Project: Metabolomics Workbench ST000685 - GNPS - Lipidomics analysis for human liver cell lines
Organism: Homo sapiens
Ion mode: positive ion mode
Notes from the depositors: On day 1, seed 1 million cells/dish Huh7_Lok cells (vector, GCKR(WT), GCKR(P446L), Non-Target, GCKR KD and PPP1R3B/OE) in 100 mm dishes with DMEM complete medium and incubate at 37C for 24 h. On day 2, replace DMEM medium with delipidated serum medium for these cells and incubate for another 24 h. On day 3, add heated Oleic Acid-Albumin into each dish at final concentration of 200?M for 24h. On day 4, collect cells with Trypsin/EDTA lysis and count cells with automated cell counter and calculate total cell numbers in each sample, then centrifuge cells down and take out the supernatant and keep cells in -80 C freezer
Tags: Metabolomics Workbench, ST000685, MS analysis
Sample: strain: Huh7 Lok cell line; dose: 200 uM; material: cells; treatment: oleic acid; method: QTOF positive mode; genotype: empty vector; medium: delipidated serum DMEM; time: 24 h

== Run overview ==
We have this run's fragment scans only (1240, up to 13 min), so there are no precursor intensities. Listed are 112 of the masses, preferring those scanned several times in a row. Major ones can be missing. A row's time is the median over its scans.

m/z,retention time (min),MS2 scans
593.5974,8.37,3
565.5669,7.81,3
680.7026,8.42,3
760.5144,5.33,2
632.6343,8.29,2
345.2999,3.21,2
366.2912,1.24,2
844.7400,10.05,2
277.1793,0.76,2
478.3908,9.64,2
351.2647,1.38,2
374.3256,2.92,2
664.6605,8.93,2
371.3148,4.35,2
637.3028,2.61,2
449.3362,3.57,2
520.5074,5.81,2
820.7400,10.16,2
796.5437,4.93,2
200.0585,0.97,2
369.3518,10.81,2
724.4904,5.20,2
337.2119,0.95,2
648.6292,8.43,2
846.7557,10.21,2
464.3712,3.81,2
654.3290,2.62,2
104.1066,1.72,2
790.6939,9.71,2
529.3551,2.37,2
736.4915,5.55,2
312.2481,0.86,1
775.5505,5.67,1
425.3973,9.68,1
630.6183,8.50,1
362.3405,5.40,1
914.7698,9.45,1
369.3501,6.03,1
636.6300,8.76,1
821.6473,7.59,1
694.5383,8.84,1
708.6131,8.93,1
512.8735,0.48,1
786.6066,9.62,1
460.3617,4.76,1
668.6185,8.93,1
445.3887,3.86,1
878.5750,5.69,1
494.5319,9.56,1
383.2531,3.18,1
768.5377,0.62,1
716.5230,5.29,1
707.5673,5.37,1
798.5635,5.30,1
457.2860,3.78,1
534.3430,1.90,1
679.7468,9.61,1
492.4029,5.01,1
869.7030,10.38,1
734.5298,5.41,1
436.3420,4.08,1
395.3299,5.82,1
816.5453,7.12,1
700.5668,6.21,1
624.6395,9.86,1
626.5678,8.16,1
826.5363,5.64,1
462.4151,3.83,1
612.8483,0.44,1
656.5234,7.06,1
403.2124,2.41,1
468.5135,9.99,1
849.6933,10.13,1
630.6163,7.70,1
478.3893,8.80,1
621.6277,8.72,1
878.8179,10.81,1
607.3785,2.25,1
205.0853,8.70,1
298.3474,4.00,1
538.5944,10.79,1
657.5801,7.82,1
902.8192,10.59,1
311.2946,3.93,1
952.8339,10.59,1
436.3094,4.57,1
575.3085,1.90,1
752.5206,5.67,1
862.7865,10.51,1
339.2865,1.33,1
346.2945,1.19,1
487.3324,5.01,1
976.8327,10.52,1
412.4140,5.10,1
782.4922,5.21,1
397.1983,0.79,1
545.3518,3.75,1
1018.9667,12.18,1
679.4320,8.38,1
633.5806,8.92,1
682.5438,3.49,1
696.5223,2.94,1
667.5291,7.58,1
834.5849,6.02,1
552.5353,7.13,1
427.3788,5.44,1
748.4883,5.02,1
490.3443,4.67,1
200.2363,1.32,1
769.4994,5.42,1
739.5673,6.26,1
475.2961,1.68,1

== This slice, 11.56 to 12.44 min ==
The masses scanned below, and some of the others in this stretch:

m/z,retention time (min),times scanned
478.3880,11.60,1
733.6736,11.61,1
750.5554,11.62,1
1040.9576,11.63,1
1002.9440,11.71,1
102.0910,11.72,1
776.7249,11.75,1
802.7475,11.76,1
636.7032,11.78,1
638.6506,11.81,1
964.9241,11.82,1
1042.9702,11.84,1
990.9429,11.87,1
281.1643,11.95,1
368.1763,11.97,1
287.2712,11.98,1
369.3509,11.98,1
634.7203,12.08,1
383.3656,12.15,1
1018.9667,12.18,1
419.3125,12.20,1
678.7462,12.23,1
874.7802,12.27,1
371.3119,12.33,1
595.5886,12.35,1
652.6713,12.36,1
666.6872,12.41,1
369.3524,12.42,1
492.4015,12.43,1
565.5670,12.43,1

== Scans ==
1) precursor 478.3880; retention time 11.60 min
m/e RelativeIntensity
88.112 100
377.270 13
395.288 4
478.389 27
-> Tentative composition C29H52NO4+. Likely class: Steroids and steroid derivatives.
Peak formulas, by exact mass: 88.112 = C5H14N+; 377.270 = C23H37O4+; 478.389 = precursor

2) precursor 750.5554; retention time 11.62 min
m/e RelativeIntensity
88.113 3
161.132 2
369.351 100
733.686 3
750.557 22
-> Formula candidates: C43H76NO9+ 0.11. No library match.

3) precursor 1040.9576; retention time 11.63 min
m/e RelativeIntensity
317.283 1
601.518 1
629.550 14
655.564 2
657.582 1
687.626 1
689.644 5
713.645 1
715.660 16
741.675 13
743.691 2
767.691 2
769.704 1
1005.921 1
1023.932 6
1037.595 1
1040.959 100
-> C67H126NO6+; most likely C67H122O6 as [M+NH4]+. No structure assigned.
Peak formulas, by exact mass: 601.518 = C39H69O4+; 629.550 = C41H73O4+; 655.564 = C43H75O4+; 657.582 = C43H77O4+; 687.626 = C45H83O4+; 689.644 = C45H85O4+; 713.645 = C47H85O4+; 715.660 = C47H87O4+; 741.675 = C49H89O4+; 743.691 = C49H91O4+; 767.691 = C51H91O4+; 1005.921 = C67H121O5+; 1023.932 = C67H123O6+; 1040.959 = precursor

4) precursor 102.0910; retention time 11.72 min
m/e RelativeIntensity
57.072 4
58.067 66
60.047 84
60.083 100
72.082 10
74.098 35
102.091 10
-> Tentative composition C5H12NO+. Much of the strong signal is not assigned to this ion.

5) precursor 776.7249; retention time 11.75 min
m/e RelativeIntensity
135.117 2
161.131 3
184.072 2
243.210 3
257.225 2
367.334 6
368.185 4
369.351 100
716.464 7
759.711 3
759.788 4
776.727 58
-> Tentative composition C53H94NO2+. Likely class: Steroids and steroid derivatives.
Peak formulas, by exact mass: 367.334 = C27H43+; 369.351 = C27H45+; 776.727 = precursor

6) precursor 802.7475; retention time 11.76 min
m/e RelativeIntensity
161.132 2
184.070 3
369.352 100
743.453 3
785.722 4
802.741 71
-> A weak lead: CE 28:4, C55H92O2, [M+NH4]+.
Peak formulas, by exact mass: 369.352 = C27H45+; 785.722 = C55H93O2+; 802.741 = precursor

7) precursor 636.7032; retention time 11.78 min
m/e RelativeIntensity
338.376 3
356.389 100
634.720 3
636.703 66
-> Tentative composition C43H90NO+.
Peak formulas, by exact mass: 356.389 = C23H50NO+; 636.703 = precursor

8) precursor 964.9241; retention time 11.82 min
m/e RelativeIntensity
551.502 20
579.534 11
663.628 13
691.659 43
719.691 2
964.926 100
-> triacylglycerol; TG 58:0; C61H118O6; [M+NH4]+.
Peak formulas, by exact mass: 551.502 = C35H67O4+; 579.534 = C37H71O4+; 663.628 = C43H83O4+; 691.659 = C45H87O4+; 719.691 = C47H91O4+; 964.926 = precursor

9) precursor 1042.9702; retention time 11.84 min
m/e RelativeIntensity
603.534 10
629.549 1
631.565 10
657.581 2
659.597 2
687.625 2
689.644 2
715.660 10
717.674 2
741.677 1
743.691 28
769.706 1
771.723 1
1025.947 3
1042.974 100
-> Tentative composition C67H128NO6+.
Peak formulas, by exact mass: 603.534 = C39H71O4+; 631.565 = C41H75O4+; 657.581 = C43H77O4+; 659.597 = C43H79O4+; 687.625 = C45H83O4+; 689.644 = C45H85O4+; 715.660 = C47H87O4+; 717.674 = C47H89O4+; 743.691 = C49H91O4+; 1025.947 = C67H125O6+; 1042.974 = precursor

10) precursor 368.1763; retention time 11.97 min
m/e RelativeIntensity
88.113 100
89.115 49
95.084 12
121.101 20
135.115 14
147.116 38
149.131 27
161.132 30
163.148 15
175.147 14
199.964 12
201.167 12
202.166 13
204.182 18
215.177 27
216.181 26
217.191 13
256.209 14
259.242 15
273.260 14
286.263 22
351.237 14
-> Low-mass fragments fit 163.148 C12H19+, 161.132 C12H17+, 147.116 C11H15+, 121.101 C9H13+, 88.113 C5H14N+. Formula: undetermined. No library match.

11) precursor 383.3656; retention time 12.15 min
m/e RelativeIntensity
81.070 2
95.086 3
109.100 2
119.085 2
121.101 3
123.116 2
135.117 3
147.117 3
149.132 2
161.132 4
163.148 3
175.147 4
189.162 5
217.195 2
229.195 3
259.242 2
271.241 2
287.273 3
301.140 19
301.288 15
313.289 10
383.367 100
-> Low-mass fragments fit 163.148 C12H19+, 161.132 C12H17+, 147.117 C11H15+, 135.117 C10H15+, 121.101 C9H13+, 119.085 C9H11+, 95.086 C7H11+, 81.070 C6H9+. Formula: undetermined. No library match.

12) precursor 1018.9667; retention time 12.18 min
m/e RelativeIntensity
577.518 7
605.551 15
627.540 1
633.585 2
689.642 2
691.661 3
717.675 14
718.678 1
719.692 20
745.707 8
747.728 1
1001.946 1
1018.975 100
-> Tentative composition C65H128NO6+.
Peak formulas, by exact mass: 577.518 = C37H69O4+; 605.551 = C39H73O4+; 633.585 = C41H77O4+; 689.642 = C45H85O4+; 691.661 = C45H87O4+; 717.675 = C47H89O4+; 719.692 = C47H91O4+; 745.707 = C49H93O4+; 747.728 = C49H95O4+; 1018.975 = precursor

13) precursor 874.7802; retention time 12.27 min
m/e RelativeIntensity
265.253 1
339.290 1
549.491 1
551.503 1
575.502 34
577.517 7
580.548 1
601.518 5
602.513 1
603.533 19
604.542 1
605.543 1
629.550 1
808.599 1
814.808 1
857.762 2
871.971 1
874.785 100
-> C55H104NO6+; most likely C55H100O6 as [M+NH4]+. No structure assigned. Likely class: Glycerolipids.
Peak formulas, by exact mass: 575.502 = C37H67O4+; 577.517 = C37H69O4+; 601.518 = C39H69O4+; 603.533 = C39H71O4+; 857.762 = C55H101O6+; 874.785 = precursor

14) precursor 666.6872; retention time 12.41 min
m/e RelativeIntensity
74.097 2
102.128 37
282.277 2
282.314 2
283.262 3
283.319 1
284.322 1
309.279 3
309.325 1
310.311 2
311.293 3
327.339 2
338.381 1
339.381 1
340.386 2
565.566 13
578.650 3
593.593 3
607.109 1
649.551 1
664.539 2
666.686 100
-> Low-mass fragments fit 102.128 C6H16N+. Formula candidates: C47H88N+ 0.27. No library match.

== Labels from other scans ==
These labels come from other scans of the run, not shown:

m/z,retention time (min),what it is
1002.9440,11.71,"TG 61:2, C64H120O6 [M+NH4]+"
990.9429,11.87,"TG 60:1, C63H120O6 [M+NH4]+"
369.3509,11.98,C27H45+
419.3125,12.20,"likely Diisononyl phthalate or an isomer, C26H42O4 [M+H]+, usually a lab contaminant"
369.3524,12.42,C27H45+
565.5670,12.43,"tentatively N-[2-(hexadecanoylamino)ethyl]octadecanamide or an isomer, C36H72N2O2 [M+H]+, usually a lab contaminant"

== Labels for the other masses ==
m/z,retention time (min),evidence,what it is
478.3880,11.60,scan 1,tentatively C29H52NO4+
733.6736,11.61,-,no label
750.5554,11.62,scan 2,no label
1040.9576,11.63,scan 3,probably C67H122O6 [M+NH4]+
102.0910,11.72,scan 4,tentatively C5H12NO+ (the spectrum may be mixed)
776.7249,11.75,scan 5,tentatively C53H94NO2+
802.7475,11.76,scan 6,"tentatively CE 28:4, C55H92O2 [M+NH4]+"
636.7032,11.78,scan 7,tentatively C43H90NO+
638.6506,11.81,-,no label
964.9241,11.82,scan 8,"TG 58:0, C61H118O6 [M+NH4]+"
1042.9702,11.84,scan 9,tentatively C67H128NO6+
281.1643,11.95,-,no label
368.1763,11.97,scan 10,no label
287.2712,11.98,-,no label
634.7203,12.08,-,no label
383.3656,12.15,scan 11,no label
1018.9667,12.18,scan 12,tentatively C65H128NO6+
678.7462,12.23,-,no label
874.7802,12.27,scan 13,probably C55H100O6 [M+NH4]+
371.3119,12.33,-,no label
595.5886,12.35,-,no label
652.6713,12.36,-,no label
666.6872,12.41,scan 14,no label
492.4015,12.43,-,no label